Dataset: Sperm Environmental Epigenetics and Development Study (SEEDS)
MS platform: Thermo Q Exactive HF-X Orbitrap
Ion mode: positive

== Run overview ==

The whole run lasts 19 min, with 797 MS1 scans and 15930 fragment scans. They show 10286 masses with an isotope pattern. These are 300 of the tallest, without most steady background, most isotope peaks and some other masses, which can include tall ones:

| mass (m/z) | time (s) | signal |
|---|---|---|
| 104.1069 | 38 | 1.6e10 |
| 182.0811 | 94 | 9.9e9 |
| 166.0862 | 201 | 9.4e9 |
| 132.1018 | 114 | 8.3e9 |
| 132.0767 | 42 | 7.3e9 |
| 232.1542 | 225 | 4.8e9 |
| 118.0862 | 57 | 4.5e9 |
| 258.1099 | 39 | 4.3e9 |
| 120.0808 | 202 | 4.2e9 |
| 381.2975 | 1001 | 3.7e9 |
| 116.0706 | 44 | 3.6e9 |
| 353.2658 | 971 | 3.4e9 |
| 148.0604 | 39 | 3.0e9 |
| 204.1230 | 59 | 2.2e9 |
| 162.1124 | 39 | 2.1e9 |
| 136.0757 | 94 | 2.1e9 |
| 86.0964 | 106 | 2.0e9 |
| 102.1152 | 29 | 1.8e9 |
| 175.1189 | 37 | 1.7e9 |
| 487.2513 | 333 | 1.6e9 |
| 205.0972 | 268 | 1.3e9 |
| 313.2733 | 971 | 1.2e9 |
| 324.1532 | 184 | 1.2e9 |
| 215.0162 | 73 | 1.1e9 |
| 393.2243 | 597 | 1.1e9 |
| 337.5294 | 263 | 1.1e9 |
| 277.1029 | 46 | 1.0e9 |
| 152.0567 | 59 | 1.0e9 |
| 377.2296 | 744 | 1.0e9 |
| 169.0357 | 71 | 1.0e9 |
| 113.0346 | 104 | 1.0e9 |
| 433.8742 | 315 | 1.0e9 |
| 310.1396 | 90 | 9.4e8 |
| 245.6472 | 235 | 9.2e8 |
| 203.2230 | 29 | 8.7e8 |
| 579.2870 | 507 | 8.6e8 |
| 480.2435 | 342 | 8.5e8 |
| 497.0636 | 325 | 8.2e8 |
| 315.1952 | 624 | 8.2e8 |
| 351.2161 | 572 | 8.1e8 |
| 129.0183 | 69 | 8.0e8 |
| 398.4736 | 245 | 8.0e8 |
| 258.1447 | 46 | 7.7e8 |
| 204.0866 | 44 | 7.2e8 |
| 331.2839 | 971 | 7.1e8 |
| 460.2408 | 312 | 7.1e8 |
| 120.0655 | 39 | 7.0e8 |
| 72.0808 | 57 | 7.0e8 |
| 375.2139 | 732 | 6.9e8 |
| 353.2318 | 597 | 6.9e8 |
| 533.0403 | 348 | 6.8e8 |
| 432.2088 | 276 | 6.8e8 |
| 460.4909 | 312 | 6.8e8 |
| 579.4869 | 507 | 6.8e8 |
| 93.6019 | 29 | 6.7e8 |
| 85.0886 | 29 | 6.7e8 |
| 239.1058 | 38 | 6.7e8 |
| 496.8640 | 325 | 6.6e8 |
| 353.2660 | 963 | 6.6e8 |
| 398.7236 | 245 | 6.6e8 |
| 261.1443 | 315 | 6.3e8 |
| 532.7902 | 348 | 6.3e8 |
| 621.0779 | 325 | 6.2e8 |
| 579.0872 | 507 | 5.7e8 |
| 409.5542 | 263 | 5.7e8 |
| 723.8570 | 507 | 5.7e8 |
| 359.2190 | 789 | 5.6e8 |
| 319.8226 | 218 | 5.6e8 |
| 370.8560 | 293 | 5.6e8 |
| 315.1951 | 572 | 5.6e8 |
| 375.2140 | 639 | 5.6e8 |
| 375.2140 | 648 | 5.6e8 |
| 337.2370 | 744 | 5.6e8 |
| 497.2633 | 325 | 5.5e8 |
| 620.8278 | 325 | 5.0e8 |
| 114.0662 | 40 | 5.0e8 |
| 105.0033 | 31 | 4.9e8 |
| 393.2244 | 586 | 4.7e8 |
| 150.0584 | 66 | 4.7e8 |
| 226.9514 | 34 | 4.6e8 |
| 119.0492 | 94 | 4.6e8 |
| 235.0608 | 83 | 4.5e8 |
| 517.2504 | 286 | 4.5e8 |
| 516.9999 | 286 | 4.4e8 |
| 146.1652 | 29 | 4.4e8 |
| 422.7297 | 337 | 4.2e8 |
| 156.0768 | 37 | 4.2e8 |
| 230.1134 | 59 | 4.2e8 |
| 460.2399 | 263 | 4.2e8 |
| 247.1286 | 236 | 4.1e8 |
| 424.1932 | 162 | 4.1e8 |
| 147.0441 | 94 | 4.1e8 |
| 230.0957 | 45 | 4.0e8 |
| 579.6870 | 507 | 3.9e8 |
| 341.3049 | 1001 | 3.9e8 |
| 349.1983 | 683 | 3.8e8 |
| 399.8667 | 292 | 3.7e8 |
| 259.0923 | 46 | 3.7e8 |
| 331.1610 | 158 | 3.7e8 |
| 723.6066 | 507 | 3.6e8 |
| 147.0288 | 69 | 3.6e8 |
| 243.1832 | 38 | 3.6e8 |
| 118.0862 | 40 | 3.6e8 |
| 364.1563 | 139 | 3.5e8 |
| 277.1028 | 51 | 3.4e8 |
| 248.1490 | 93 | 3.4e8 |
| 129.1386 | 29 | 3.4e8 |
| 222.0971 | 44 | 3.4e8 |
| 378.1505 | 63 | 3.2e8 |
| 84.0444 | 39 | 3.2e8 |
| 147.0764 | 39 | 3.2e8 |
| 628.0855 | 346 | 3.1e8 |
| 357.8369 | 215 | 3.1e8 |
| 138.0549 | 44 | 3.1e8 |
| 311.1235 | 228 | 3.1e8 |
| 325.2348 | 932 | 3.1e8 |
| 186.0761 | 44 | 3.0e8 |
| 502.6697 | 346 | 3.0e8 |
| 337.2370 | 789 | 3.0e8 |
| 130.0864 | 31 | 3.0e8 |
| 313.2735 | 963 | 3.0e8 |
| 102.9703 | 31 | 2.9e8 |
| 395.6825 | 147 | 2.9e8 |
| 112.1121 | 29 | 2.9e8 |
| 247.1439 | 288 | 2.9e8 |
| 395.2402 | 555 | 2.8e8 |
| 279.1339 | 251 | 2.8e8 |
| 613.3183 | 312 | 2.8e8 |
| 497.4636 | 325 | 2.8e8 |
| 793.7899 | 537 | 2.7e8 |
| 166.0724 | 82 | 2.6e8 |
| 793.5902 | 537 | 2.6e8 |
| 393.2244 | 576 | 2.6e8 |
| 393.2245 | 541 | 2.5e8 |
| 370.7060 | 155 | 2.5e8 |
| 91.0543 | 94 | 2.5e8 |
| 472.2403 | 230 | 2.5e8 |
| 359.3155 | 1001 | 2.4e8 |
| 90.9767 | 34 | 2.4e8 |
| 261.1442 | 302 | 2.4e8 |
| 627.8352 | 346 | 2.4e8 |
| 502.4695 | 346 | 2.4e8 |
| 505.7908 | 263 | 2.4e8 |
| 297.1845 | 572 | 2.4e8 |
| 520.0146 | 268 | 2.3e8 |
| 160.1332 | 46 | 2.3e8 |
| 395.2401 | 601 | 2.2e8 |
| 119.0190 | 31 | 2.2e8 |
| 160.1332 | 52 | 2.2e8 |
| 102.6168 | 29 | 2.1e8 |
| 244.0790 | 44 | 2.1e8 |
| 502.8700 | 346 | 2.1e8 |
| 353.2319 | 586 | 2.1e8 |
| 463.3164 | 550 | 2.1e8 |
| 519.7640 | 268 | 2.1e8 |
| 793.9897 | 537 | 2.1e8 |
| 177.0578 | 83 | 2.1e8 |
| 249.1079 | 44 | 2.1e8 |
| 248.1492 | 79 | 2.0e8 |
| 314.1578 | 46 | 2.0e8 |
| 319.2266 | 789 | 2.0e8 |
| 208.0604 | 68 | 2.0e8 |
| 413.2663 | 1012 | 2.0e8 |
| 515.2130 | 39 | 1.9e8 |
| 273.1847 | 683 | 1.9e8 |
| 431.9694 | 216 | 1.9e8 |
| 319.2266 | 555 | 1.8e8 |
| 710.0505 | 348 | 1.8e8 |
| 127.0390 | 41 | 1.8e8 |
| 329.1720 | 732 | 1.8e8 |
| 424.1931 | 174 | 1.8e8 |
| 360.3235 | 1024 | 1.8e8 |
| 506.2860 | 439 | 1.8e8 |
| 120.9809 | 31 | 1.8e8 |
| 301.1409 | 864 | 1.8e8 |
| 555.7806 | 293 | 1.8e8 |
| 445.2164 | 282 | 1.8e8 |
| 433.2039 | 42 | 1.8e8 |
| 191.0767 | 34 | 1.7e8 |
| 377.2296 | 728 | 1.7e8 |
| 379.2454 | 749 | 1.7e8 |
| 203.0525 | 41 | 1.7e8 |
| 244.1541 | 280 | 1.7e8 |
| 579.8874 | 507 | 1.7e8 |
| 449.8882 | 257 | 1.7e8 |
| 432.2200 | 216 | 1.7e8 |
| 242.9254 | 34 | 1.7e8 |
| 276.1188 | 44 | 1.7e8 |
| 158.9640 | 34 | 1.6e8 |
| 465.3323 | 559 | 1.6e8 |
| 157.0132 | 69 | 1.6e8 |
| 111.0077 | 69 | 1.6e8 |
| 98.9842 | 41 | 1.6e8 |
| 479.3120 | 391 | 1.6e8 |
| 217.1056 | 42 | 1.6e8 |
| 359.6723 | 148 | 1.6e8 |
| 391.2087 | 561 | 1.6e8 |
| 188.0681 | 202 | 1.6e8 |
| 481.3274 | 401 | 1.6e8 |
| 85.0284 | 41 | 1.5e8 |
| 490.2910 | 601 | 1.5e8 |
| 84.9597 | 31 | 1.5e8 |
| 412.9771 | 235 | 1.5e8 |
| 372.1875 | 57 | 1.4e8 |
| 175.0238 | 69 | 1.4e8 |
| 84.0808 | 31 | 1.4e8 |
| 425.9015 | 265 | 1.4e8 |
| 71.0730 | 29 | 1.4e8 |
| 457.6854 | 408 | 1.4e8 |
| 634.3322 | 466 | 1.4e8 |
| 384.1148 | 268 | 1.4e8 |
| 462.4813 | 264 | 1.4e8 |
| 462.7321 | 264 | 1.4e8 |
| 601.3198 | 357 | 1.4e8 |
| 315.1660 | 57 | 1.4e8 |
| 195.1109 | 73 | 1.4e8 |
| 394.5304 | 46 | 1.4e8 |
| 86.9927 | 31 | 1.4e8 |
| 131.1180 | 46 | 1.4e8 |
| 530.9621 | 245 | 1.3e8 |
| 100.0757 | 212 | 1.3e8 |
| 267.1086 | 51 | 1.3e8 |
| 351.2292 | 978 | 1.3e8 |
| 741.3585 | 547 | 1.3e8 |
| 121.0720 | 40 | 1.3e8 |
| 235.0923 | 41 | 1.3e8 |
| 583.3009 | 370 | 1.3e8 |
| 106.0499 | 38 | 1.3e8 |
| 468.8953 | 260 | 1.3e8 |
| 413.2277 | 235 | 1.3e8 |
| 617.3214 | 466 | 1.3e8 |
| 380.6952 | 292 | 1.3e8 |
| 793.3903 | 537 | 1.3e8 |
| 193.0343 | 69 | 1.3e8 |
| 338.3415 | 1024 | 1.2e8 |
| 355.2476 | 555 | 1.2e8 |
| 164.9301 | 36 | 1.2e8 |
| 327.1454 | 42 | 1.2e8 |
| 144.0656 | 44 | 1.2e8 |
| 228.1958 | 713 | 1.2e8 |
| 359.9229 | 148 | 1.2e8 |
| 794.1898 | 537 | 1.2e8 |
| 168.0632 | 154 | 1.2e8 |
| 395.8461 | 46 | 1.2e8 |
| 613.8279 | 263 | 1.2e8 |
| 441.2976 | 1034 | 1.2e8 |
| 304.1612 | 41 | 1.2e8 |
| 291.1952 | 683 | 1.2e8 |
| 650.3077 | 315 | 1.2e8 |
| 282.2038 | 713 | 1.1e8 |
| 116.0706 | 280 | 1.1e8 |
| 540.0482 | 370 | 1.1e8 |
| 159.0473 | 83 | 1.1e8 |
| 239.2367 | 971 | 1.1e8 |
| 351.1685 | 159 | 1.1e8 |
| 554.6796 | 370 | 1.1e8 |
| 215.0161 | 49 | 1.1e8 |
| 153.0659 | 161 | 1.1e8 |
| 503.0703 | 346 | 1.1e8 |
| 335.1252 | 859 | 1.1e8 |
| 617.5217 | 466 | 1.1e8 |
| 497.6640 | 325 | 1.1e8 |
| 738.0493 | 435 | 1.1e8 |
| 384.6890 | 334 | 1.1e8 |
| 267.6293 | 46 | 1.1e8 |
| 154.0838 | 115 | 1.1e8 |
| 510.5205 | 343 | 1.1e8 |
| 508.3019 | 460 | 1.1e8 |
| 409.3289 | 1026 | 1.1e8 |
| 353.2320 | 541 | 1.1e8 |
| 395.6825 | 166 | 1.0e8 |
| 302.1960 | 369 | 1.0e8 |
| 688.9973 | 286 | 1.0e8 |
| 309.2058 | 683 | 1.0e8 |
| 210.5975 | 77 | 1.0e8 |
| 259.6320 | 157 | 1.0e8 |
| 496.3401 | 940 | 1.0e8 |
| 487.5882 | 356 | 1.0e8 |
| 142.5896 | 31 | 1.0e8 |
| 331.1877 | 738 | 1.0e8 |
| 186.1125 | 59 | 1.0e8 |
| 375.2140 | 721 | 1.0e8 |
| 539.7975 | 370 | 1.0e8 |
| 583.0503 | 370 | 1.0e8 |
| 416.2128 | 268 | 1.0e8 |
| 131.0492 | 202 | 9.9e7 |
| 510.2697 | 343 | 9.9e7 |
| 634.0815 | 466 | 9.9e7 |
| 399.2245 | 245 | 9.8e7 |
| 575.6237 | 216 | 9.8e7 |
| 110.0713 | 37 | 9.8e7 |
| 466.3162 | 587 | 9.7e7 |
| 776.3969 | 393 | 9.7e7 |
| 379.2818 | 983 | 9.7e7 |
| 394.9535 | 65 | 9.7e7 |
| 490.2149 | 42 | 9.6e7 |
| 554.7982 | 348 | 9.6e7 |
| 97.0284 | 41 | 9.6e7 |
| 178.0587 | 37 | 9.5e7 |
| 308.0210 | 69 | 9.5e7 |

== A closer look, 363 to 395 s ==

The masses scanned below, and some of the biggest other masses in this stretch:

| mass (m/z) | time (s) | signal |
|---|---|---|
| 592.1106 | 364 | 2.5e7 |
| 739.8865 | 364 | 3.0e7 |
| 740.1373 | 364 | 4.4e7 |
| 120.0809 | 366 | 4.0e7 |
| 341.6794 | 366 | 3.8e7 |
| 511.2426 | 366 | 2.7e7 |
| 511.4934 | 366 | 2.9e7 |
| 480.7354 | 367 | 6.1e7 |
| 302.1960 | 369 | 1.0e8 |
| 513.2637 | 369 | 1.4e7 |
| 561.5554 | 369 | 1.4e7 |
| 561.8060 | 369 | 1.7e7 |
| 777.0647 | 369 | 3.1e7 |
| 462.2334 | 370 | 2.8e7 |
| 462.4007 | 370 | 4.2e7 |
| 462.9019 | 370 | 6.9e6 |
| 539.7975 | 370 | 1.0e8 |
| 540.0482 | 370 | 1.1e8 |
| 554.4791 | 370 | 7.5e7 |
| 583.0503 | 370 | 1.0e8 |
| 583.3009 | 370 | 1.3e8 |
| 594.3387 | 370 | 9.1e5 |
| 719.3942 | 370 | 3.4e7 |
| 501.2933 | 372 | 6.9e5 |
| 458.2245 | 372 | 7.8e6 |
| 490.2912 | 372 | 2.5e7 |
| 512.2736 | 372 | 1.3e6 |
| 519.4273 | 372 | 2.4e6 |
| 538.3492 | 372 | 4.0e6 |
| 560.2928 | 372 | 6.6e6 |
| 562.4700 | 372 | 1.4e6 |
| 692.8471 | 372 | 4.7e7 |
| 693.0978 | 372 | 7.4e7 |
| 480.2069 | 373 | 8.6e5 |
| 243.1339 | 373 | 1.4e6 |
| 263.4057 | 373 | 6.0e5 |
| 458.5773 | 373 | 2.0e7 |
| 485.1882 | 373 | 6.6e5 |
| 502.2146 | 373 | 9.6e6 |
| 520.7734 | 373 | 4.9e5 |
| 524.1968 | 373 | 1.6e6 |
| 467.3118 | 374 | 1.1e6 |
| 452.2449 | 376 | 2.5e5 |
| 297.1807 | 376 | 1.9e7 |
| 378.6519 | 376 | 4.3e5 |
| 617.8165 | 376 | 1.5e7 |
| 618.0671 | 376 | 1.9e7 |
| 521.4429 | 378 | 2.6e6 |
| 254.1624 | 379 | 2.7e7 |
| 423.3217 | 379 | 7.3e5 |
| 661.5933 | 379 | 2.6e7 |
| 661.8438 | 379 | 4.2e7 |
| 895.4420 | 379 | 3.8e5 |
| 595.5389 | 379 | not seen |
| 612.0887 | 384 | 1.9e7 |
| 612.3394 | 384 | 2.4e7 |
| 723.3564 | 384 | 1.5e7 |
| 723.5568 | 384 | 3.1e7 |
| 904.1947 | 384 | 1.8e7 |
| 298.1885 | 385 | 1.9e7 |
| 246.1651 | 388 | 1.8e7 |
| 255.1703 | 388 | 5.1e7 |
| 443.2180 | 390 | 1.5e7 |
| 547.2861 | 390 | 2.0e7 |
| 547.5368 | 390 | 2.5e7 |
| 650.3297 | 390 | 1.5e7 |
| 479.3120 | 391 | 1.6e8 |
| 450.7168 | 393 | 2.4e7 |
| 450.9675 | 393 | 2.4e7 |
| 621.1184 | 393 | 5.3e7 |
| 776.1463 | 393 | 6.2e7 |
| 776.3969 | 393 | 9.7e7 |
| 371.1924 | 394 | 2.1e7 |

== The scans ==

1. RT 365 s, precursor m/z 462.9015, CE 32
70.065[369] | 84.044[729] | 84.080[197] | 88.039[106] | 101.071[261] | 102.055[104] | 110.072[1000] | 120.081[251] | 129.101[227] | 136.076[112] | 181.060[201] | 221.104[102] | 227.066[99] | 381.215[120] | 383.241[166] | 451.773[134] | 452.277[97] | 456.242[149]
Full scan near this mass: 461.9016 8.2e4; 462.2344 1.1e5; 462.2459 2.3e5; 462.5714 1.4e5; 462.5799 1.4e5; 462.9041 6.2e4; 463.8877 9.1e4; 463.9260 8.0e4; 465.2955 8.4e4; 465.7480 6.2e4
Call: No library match. No formula scored well. Low-mass fragments fit 136.076 C8H10NO+, 120.081 C8H10N+, 110.072 C5H8N3+, 102.055 C4H8NO2+, 101.071 C4H9N2O+, 88.039 C3H6NO2+, 84.080 C5H10N+, 84.044 C4H6NO+, 70.065 C4H8N+. The spectrum may be mixed.

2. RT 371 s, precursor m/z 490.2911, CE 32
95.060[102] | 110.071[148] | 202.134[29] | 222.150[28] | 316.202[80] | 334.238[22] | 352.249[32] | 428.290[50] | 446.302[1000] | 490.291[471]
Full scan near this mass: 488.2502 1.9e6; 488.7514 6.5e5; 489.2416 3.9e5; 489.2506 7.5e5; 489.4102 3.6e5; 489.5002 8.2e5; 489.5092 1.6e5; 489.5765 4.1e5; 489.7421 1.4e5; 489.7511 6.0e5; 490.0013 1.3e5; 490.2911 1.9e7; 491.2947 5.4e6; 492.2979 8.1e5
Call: Tentative composition C26H40N3O6+. Confidence 0.85.
Peaks: 490.291 = C26H40N3O6+ precursor | 446.302 = C25H40N3O4+ (loss of CO2) | 428.290 = C25H38N3O3+ (loss of CH2O3) | 316.202 = C18H26N3O2+ (loss of C8H14O4) | 110.071 = C5H8N3+ | 95.060 = C5H7N2+

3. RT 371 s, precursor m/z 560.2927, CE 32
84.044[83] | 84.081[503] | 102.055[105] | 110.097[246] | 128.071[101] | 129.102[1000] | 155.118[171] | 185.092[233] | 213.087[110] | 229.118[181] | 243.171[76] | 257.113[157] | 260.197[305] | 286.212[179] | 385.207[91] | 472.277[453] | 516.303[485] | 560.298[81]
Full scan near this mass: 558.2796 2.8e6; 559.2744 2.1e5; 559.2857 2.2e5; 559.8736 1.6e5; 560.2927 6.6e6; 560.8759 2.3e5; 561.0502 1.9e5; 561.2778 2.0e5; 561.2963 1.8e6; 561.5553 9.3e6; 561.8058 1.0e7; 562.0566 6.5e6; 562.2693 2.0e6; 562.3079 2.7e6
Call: C24H42N5O10+; most likely C24H41N5O10 as [M+H]+. No structure assigned. A better scan would help confirm this. Confidence 0.88.
Peaks: 560.298 = C24H42N5O10+ precursor | 516.303 = C23H42N5O8+ (loss of CO2) | 472.277 = C21H38N5O7+ (loss of C3H4O3) | 286.212 = C14H28N3O3+ | 260.197 = C12H26N3O3+ | 257.113 = C11H17N2O5+ | 243.171 = C12H23N2O3+ | 229.118 = C10H17N2O4+ | 213.087 = C9H13N2O4+ | 185.092 = C8H13N2O3+ | 155.118 = C8H15N2O+ | 129.102 = C6H13N2O+ | 128.071 = C6H10NO2+ | 110.097 = C7H12N+ | 102.055 = C4H8NO2+ | 84.081 = C5H10N+ | 84.044 = C4H6NO+

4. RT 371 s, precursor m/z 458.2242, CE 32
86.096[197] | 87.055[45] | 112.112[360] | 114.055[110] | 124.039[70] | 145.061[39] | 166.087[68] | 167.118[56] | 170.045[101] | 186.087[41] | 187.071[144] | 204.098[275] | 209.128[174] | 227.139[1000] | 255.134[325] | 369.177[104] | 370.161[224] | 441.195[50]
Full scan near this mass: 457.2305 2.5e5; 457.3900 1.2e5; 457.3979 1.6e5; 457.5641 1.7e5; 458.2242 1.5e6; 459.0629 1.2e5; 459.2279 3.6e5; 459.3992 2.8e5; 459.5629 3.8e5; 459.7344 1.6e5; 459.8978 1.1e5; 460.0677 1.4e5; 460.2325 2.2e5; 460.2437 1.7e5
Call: C19H32N5O8+; most likely C19H31N5O8 as [M+H]+. No structure assigned. Confidence 0.81.
Peaks: 370.161 = C16H24N3O7+ (loss of C3H8N2O) | 369.177 = C16H25N4O6+ (loss of C3H7NO2) | 255.134 = C12H19N2O4+ | 227.139 = C11H19N2O3+ | 209.128 = C11H17N2O2+ | 204.098 = C7H14N3O4+ | 187.071 = C7H11N2O4+ | 186.087 = C7H12N3O3+ | 170.045 = C7H8NO4+ | 167.118 = C9H15N2O+ | 166.087 = C9H12NO2+ | 124.039 = C6H6NO2+ | 114.055 = C5H8NO2+ | 112.112 = C7H14N+ | 87.055 = C3H7N2O+ | 86.096 = C5H12N+

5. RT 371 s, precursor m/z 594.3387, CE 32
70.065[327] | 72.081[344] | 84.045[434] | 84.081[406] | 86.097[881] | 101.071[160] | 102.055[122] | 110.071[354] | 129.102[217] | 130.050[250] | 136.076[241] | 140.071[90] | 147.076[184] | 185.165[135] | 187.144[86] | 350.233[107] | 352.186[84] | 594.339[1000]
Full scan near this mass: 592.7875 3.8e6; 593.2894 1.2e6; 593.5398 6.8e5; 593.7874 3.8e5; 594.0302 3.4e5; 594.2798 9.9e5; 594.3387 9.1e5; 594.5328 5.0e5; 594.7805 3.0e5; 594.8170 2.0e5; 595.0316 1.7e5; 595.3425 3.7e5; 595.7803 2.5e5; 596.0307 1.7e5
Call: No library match. Ranked ion formulas (unconfirmed): C30H48N3O9+ 0.58. Assuming C30H48N3O9+: assigned ions: 352.186 C17H26N3O5+, 350.233 C20H32NO4+, 187.144 C9H19N2O2+, 185.165 C10H21N2O+, 147.076 C5H11N2O3+, 140.071 C7H10NO2+, 136.076 C8H10NO+, 130.050 C5H8NO3+, 129.102 C6H13N2O+, 110.071 C5H8N3+, 102.055 C4H8NO2+, 101.071 C4H9N2O+, 86.097 C5H12N+, 84.081 C5H10N+, 84.045 C4H6NO+, 72.081 C4H10N+, 70.065 C4H8N+. The spectrum may be mixed.

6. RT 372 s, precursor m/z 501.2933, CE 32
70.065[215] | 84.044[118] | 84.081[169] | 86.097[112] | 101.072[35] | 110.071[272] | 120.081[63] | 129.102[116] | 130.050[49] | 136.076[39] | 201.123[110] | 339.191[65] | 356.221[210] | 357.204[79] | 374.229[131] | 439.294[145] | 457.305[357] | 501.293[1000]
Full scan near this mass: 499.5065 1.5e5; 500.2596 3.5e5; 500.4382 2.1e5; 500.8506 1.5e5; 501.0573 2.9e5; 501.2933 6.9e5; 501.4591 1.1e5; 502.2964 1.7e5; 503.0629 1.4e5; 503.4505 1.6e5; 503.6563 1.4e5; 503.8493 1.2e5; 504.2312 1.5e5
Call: Ion formula C26H42N2NaO6+; adduct and structure open. Another ion of the same compound would help confirm this. Confidence 0.93.
Peaks: 501.293 = C26H42N2NaO6+ precursor | 457.305 = C25H42N2NaO4+ (loss of CO2) | 439.294 = C25H40N2NaO3+ (loss of CH2O3) | 357.204 = C20H30NaO4+ (loss of C6H12N2O2) | 356.221 = C20H31NNaO3+ (loss of C6H11NO3) | 339.191 = C17H27N2O5+ (loss of C9H15NaO) | 201.123 = C9H17N2O3+ | 136.076 = C8H10NO+ | 130.050 = C5H8NO3+ | 129.102 = C6H13N2O+ | 120.081 = C8H10N+ | 101.072 = C4H9N2O+ | 86.097 = C5H12N+ | 84.081 = C5H10N+ | 84.044 = C4H6NO+ | 70.065 = C4H8N+

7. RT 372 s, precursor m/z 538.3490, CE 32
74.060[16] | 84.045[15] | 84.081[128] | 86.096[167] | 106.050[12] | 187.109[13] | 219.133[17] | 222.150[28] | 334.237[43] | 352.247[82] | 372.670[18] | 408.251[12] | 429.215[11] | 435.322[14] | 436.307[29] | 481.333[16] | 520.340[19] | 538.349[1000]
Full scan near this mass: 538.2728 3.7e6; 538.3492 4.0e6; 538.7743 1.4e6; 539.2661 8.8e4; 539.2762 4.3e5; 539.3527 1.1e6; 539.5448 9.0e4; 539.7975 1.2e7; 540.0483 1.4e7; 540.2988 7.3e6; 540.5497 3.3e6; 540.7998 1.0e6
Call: Tentative composition C28H48N3O7+. Confidence 0.63. The spectrum may be mixed.
Peaks: 538.349 = C28H48N3O7+ precursor | 520.340 = C28H46N3O6+ (loss of H2O) | 436.307 = C25H42NO5+ (loss of C3H6N2O2) | 435.322 = C25H43N2O4+ (loss of C3H5NO3) | 408.251 = C21H34N3O5+ (loss of C7H14O2) | 334.237 = C20H32NO3+ | 222.150 = C13H20NO2+ | 219.133 = C9H19N2O4+ | 187.109 = C8H15N2O3+ | 106.050 = C3H8NO3+ | 86.096 = C5H12N+ | 84.081 = C5H10N+ | 84.045 = C4H6NO+ | 74.060 = C3H8NO+

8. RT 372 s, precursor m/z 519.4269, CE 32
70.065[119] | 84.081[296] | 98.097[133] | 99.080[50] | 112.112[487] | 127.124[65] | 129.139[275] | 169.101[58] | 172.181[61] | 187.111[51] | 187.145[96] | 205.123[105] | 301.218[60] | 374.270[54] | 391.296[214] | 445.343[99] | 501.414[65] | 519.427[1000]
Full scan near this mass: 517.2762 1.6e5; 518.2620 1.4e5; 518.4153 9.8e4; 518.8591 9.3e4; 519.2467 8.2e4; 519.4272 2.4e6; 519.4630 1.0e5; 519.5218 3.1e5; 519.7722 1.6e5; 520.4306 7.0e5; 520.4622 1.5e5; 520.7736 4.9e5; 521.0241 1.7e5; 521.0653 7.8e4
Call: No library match. Ranked ion formulas (unconfirmed): C30H55N4O3+ 0.85. If right, neutral C30H54N4O3, [M+H]+. Assuming C30H55N4O3+: fragment formulas: 445.343 C27H45N2O3+, 391.296 C23H39N2O3+, 374.270 C23H36NO3+, 205.123 C13H17O2+, 187.111 C13H15O+, 172.181 C9H22N3+, 169.101 C13H13+, 129.139 C7H17N2+, 127.124 C7H15N2+, 112.112 C7H14N+, 99.080 C6H11O+, 98.097 C6H12N+, 84.081 C5H10N+, 70.065 C4H8N+.

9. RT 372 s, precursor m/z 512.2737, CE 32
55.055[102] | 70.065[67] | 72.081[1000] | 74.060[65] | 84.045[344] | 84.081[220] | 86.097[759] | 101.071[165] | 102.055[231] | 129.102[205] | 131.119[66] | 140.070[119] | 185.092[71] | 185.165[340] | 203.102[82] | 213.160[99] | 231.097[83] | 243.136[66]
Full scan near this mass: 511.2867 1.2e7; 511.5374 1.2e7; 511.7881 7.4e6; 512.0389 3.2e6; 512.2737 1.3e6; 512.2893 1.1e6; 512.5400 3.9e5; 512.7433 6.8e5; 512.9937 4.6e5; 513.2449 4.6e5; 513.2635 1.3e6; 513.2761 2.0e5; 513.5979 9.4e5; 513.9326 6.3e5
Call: Tentative composition C23H38N5O8+. Another ion of the same compound would help confirm this. Confidence 0.72. The spectrum may be mixed.
Peaks: 231.097 = C9H15N2O5+ | 213.160 = C11H21N2O2+ | 185.165 = C10H21N2O+ | 185.092 = C8H13N2O3+ | 131.119 = C6H15N2O+ | 129.102 = C6H13N2O+ | 102.055 = C4H8NO2+ | 101.071 = C4H9N2O+ | 86.097 = C5H12N+ | 84.081 = C5H10N+ | 84.045 = C4H6NO+ | 74.060 = C3H8NO+ | 72.081 = C4H10N+ | 70.065 = C4H8N+ | 55.055 = C4H7+

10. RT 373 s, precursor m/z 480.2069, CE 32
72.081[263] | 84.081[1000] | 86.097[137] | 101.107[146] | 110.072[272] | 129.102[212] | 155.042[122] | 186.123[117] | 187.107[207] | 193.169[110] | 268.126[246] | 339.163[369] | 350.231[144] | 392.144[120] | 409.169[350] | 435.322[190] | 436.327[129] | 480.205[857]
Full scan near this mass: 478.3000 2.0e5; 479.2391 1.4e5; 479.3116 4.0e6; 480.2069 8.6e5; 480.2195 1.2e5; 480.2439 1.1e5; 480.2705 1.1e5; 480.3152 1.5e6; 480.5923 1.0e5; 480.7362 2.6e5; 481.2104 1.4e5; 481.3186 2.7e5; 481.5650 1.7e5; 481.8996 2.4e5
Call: C19H31N5NaO8+; most likely C19H31N5O8 as [M+Na]+. No structure assigned. Another ion of the same compound would help confirm this. Confidence 0.75. The spectrum may be mixed.
Peaks: 480.205 = C19H31N5NaO8+ precursor | 409.169 = C16H26N4NaO7+ (loss of C3H5NO) | 392.144 = C16H23N3NaO7+ (loss of C3H8N2O) | 350.231 = C18H30N4O3+• | 193.169 = C12H21N2+ | 187.107 = C8H15N2O3+ | 186.123 = C8H16N3O2+ | 129.102 = C6H13N2O+ | 110.072 = C5H8N3+ | 101.107 = C5H13N2+ | 86.097 = C5H12N+ | 84.081 = C5H10N+ | 72.081 = C4H10N+

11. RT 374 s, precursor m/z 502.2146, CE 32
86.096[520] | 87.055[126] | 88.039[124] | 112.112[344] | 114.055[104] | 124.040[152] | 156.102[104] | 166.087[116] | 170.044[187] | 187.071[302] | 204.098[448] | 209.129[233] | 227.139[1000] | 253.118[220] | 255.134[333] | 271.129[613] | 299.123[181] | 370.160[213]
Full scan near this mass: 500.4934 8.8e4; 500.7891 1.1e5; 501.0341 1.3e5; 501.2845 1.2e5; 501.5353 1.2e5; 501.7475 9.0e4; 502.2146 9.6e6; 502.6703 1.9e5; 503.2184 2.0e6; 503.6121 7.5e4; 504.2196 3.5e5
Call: C20H32N5O10+; most likely C20H31N5O10 as [M+H]+. No structure assigned. Confidence 0.79.
Peaks: 370.160 = C16H24N3O7+ (loss of C4H8N2O3) | 299.123 = C13H19N2O6+ | 271.129 = C12H19N2O5+ | 255.134 = C12H19N2O4+ | 253.118 = C12H17N2O4+ | 227.139 = C11H19N2O3+ | 209.129 = C11H17N2O2+ | 204.098 = C7H14N3O4+ | 187.071 = C7H11N2O4+ | 170.044 = C7H8NO4+ | 166.087 = C9H12NO2+ | 156.102 = C8H14NO2+ | 124.040 = C6H6NO2+ | 114.055 = C5H8NO2+ | 112.112 = C7H14N+ | 88.039 = C3H6NO2+ | 87.055 = C3H7N2O+ | 86.096 = C5H12N+

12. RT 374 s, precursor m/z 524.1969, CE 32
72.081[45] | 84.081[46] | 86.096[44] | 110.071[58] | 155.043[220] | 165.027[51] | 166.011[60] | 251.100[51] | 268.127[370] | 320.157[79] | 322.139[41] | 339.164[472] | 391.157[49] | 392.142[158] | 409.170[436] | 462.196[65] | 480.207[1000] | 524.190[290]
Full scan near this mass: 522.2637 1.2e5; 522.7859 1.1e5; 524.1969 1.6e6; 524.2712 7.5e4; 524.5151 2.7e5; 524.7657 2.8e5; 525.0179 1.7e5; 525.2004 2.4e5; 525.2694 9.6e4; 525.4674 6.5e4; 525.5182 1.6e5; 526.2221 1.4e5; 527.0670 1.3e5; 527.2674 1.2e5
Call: Comes out with scan 11, and the two masses fit one molecule, C20H31N5O10, as [M+H]+ there and [M+Na]+ here. That would make the ion C20H31N5NaO10+.
Peaks: 480.207 = C19H31N5NaO8+ (loss of CO2) | 462.196 = C19H29N5NaO7+ (loss of CH2O3) | 409.170 = C16H26N4NaO7+ (loss of C4H5NO3) | 391.157 = C15H28NaO10+ (loss of C5H3N5) | 339.164 = C13H24N4NaO5+ (loss of C7H7NO5) | 268.127 = C10H19N3NaO4+ | 166.011 = C5H5NNaO4+ | 165.027 = C5H6N2NaO3+ | 155.043 = C4H8N2NaO3+ | 110.071 = C5H8N3+ | 86.096 = C5H12N+ | 84.081 = C5H10N+ | 72.081 = C4H10N+

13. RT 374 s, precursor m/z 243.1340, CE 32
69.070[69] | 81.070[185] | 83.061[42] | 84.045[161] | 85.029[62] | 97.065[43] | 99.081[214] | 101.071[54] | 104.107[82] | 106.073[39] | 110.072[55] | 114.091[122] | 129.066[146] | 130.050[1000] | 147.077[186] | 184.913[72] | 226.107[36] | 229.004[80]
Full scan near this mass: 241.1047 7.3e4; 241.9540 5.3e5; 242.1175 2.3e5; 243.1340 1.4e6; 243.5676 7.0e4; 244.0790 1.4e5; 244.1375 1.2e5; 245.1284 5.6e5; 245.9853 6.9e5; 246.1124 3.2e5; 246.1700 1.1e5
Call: C11H19N2O4+; most likely C11H18N2O4 as [M+H]+. No structure assigned. Confidence 0.94.
Peaks: 147.077 = C5H11N2O3+ (loss of C6H8O) | 130.050 = C5H8NO3+ (loss of C6H11NO) | 129.066 = C5H9N2O2+ (loss of C6H10O2) | 114.091 = C6H12NO+ (loss of C5H7NO3) | 104.107 = C5H14NO+ (loss of C6H5NO3) | 101.071 = C4H9N2O+ (loss of C7H10O3) | 99.081 = C6H11O+ (loss of C5H8N2O3) | 97.065 = C6H9O+ (loss of C5H10N2O3) | 85.029 = C4H5O2+ (loss of C7H14N2O2) | 84.045 = C4H6NO+ (loss of C7H13NO3) | 83.061 = C4H7N2+ (loss of C7H12O4) | 81.070 = C6H9+ (loss of C5H10N2O4) | 69.070 = C5H9+ (loss of C6H10N2O4)

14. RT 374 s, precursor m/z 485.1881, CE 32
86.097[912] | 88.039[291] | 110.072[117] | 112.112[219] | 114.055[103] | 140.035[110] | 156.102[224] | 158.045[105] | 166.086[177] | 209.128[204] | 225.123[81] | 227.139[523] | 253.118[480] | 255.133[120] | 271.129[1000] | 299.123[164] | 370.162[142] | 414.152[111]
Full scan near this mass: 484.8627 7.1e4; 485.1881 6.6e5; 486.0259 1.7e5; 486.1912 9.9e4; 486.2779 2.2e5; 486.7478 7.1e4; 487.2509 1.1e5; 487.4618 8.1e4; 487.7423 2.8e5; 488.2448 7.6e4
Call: Elutes with scan 11, and together they fit one molecule, C20H31N5O10, as [M+H]+ there and [M+H-NH3]+ here. That would make the ion C20H29N4O10+.
Peaks: 271.129 = C12H19N2O5+ | 253.118 = C12H17N2O4+ | 227.139 = C11H19N2O3+ | 225.123 = C11H17N2O3+ | 209.128 = C11H17N2O2+ | 166.086 = C9H12NO2+ | 158.045 = C6H8NO4+ | 156.102 = C8H14NO2+ | 140.035 = C6H6NO3+ | 114.055 = C5H8NO2+ | 112.112 = C7H14N+ | 110.072 = C5H8N3+ | 88.039 = C3H6NO2+ | 86.097 = C5H12N+

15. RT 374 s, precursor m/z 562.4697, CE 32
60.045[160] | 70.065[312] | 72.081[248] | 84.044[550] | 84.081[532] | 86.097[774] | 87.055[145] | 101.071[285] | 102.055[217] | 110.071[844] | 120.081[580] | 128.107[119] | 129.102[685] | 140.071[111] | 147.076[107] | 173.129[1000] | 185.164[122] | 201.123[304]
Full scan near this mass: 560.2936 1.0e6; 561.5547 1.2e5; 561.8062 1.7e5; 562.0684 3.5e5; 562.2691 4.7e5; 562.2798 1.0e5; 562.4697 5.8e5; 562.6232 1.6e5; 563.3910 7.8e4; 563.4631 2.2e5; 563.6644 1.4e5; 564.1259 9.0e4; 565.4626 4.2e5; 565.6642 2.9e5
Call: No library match. No formula scored well. Low-mass fragments fit 173.129 C8H17N2O2+, 129.102 C6H13N2O+, 128.107 C7H14NO+, 120.081 C8H10N+, 110.071 C5H8N3+, 102.055 C4H8NO2+, 101.071 C4H9N2O+, 87.055 C3H7N2O+, 86.097 C5H12N+, 84.081 C5H10N+, 84.044 C4H6NO+, 72.081 C4H10N+, 70.065 C4H8N+, 60.045 C2H6NO+. The spectrum may be mixed.

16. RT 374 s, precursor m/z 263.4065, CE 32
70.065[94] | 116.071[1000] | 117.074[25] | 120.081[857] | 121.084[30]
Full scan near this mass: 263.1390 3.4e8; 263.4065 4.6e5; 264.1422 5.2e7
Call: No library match. No formula scored well. The spectrum may be mixed.

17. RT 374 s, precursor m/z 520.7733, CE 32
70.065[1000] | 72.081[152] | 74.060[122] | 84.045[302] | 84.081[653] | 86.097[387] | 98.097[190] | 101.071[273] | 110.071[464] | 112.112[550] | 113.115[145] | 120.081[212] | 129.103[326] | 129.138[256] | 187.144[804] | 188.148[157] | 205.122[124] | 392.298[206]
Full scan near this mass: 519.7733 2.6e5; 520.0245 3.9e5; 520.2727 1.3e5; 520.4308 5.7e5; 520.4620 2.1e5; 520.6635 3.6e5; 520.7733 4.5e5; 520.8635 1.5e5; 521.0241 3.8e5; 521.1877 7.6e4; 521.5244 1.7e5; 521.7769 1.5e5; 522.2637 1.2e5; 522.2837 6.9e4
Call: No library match. No formula scored well. Low-mass fragments fit 129.103 C6H13N2O+, 120.081 C8H10N+, 112.112 C7H14N+, 110.071 C5H8N3+, 101.071 C4H9N2O+, 98.097 C6H12N+, 86.097 C5H12N+, 84.081 C5H10N+, 84.045 C4H6NO+, 74.060 C3H8NO+, 72.081 C4H10N+, 70.065 C4H8N+. The spectrum may be mixed.

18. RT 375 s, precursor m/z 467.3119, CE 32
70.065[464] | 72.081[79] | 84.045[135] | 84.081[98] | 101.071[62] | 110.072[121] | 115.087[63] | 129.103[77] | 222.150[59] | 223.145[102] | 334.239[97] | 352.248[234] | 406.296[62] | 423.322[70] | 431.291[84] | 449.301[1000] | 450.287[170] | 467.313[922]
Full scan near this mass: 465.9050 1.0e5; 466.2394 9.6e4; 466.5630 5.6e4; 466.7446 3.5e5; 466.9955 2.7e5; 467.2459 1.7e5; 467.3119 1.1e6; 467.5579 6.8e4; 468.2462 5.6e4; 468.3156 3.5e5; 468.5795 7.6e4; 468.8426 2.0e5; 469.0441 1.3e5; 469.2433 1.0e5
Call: Tentative composition C25H43N2O6+. Confidence 0.72.
Peaks: 467.313 = C25H43N2O6+ precursor | 449.301 = C25H41N2O5+ (loss of H2O) | 431.291 = C25H39N2O4+ (loss of 2 H2O) | 423.322 = C24H43N2O4+ (loss of CO2) | 406.296 = C24H40NO4+ (loss of CH3NO2) | 352.248 = C20H34NO4+ (loss of C5H9NO2) | 223.145 = C12H19N2O2+ | 222.150 = C13H20NO2+ | 129.103 = C6H13N2O+ | 115.087 = C5H11N2O+ | 101.071 = C4H9N2O+ | 84.081 = C5H10N+ | 84.045 = C4H6NO+ | 72.081 = C4H10N+ | 70.065 = C4H8N+

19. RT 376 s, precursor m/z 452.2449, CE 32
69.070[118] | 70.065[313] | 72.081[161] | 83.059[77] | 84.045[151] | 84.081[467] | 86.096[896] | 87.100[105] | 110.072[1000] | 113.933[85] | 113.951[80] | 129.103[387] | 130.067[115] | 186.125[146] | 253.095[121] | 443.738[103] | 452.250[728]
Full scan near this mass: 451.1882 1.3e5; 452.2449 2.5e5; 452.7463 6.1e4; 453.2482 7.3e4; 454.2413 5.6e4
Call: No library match. No formula scored well. Low-mass fragments fit 110.072 C5H8N3+, 86.096 C5H12N+, 84.081 C5H10N+, 84.045 C4H6NO+, 72.081 C4H10N+, 70.065 C4H8N+, 69.070 C5H9+.

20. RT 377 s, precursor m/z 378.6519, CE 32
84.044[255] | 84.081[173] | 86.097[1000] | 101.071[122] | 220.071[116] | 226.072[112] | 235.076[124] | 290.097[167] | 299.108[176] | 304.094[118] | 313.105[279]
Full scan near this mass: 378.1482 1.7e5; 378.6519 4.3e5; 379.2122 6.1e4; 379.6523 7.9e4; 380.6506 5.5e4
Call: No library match. No formula scored well. Low-mass fragments fit 101.071 C4H9N2O+, 86.097 C5H12N+, 84.081 C5H10N+, 84.044 C4H6NO+.

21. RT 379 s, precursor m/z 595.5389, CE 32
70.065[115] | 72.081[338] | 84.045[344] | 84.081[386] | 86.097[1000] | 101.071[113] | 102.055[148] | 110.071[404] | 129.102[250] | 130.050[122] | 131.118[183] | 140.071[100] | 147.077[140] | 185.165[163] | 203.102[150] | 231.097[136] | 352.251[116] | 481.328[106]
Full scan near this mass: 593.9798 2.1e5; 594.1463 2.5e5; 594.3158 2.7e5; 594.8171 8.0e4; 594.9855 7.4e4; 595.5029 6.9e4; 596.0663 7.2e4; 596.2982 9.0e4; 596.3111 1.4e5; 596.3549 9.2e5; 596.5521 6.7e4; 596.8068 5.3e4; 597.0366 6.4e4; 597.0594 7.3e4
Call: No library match. No formula scored well. Low-mass fragments fit 147.077 C5H11N2O3+, 140.071 C7H10NO2+, 131.118 C6H15N2O+, 130.050 C5H8NO3+, 129.102 C6H13N2O+, 110.071 C5H8N3+, 102.055 C4H8NO2+, 101.071 C4H9N2O+, 86.097 C5H12N+, 84.081 C5H10N+, 84.045 C4H6NO+, 72.081 C4H10N+, 70.065 C4H8N+.

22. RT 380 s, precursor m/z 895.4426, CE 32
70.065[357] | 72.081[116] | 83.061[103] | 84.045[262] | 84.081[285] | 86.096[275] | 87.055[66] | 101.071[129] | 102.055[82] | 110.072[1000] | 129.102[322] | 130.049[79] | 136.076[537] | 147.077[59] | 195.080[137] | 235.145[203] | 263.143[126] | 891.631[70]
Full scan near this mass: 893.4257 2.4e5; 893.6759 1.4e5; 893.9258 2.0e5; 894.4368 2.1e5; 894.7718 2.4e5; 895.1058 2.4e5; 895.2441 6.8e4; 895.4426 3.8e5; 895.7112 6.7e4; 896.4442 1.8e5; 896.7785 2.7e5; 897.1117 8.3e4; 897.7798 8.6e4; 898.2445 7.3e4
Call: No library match. No formula scored well. Low-mass fragments fit 147.077 C5H11N2O3+, 136.076 C8H10NO+, 129.102 C6H13N2O+, 110.072 C5H8N3+, 102.055 C4H8NO2+, 101.071 C4H9N2O+, 87.055 C3H7N2O+, 86.096 C5H12N+, 84.081 C5H10N+, 84.045 C4H6NO+, 83.061 C4H7N2+, 72.081 C4H10N+, 70.065 C4H8N+. The spectrum may be mixed.

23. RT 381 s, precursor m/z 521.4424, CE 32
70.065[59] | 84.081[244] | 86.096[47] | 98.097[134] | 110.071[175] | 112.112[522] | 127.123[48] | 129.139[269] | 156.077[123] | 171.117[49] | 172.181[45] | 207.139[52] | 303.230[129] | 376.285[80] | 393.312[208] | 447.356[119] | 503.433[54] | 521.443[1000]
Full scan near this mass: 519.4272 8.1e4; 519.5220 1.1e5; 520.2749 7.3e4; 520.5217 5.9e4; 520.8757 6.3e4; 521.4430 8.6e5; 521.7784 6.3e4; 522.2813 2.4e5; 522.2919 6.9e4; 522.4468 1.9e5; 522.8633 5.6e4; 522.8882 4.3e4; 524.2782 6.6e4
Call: Best formula C30H56N4O3 as [M+H]+; not identified further.
Peaks: 521.443 = C30H57N4O3+ precursor | 503.433 = C30H55N4O2+ (loss of H2O) | 393.312 = C23H41N2O3+ (loss of C7H16N2) | 376.285 = C23H38NO3+ (loss of C7H19N3) | 303.230 = C18H29N3O+• | 172.181 = C9H22N3+ | 171.117 = C13H15+ | 156.077 = C6H10N3O2+ | 129.139 = C7H17N2+ | 127.123 = C7H15N2+ | 112.112 = C7H14N+ | 110.071 = C5H8N3+ | 98.097 = C6H12N+ | 86.096 = C5H12N+ | 84.081 = C5H10N+ | 70.065 = C4H8N+

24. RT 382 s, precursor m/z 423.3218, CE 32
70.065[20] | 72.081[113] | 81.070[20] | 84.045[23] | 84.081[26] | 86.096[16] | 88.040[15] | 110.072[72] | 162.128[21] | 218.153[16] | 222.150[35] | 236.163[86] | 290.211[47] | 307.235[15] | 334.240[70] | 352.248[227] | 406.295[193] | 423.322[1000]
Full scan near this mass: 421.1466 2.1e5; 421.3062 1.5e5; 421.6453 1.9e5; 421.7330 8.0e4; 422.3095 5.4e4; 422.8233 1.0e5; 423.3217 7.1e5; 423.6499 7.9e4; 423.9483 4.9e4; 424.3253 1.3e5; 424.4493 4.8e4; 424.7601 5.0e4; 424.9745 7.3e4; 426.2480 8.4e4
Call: Ion formula C24H43N2O4+; adduct and structure open. Confidence 0.98.
Peaks: 423.322 = C24H43N2O4+ precursor | 406.295 = C24H40NO4+ (loss of NH3) | 352.248 = C20H34NO4+ (loss of C4H9N) | 290.211 = C18H28NO2+ (loss of C6H15NO2) | 218.153 = C14H20NO+ | 162.128 = C11H16N+ | 88.040 = C3H6NO2+ | 86.096 = C5H12N+ | 84.081 = C5H10N+ | 84.045 = C4H6NO+ | 81.070 = C6H9+ | 72.081 = C4H10N+ | 70.065 = C4H8N+

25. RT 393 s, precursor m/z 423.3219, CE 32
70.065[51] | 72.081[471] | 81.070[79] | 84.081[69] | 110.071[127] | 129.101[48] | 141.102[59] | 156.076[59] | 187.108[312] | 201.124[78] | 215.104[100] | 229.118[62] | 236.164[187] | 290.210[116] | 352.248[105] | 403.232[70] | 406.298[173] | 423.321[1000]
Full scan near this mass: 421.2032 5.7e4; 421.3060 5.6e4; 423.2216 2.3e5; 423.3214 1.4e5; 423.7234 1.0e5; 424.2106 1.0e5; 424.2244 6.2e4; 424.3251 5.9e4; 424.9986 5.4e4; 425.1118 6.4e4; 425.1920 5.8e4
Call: Tentative composition C24H43N2O4+. Confidence 0.80. The spectrum may be mixed.
Peaks: 423.321 = C24H43N2O4+ precursor | 352.248 = C20H34NO4+ (loss of C4H9N) | 236.164 = C14H22NO2+ (loss of C10H21NO2) | 229.118 = C10H17N2O4+ (loss of C14H26) | 201.124 = C9H17N2O3+ | 187.108 = C8H15N2O3+ | 141.102 = C7H13N2O+ | 84.081 = C5H10N+ | 81.070 = C6H9+ | 72.081 = C4H10N+ | 70.065 = C4H8N+

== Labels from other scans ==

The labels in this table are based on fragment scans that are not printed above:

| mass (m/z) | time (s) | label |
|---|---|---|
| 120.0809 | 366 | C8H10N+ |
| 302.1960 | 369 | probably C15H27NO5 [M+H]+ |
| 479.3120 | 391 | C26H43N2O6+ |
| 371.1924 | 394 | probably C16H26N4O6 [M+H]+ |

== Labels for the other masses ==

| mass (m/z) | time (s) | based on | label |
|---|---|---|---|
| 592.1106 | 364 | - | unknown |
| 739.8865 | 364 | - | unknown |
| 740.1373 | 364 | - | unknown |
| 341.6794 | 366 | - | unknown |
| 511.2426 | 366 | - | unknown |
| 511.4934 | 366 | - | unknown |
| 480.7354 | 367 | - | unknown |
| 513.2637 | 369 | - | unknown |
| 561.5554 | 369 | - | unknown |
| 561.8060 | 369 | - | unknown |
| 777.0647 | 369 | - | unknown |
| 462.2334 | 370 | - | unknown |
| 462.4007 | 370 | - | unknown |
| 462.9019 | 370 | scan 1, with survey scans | probably an isotope peak of 462.2334 |
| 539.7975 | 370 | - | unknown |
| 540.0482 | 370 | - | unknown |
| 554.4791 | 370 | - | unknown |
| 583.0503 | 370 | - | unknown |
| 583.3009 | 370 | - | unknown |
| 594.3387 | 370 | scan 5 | unknown |
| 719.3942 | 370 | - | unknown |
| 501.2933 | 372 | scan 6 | probably C26H42N2NaO6+ |
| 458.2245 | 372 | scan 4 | probably C19H31N5O8 [M+H]+ |
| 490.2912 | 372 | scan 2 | tentatively C26H40N3O6+ |
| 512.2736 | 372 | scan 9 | tentatively C23H38N5O8+ (the spectrum may be mixed) |
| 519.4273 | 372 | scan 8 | unknown |
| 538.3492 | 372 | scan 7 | tentatively C28H48N3O7+ (the spectrum may be mixed) |
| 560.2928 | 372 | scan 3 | probably C24H41N5O10 [M+H]+ |
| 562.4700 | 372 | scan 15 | unknown |
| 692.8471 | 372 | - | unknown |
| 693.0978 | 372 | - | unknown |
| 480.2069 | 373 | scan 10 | probably C19H31N5O8 [M+Na]+ (the spectrum may be mixed) |
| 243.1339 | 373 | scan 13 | probably C11H18N2O4 [M+H]+ |
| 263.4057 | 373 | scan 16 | unknown |
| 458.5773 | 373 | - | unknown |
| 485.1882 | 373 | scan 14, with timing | probably [M+H-NH3]+ of the molecule that gives 502.2146 (C20H31N5O10) |
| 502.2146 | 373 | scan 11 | probably C20H31N5O10 [M+H]+ |
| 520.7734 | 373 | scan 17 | unknown |
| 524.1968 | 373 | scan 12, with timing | probably [M+Na]+ of the molecule that gives 502.2146 (C20H31N5O10) |
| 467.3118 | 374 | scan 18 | tentatively C25H43N2O6+ |
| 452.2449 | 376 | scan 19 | unknown |
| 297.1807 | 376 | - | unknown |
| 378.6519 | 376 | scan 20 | unknown |
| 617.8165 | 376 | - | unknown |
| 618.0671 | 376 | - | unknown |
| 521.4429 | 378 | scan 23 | probably C30H56N4O3 [M+H]+ |
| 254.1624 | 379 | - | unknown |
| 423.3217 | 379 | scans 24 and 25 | C24H43N2O4+ |
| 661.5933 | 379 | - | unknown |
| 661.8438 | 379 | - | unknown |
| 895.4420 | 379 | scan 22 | unknown |
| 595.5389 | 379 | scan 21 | unknown |
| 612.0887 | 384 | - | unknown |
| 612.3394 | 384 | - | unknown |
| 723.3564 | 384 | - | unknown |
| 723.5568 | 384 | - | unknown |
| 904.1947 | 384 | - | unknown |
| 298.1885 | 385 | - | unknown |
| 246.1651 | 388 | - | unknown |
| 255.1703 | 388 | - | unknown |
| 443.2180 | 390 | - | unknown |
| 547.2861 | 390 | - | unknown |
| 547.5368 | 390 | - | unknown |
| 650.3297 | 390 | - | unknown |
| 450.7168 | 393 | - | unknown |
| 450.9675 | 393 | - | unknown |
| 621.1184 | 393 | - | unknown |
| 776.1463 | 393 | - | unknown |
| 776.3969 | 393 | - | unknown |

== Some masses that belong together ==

- At 373 s, 3 masses probably come from one molecule, C20H31N5O10: 502.2146 [M+H]+, 524.1968 [M+Na]+ and 485.1882 [M+H-NH3]+.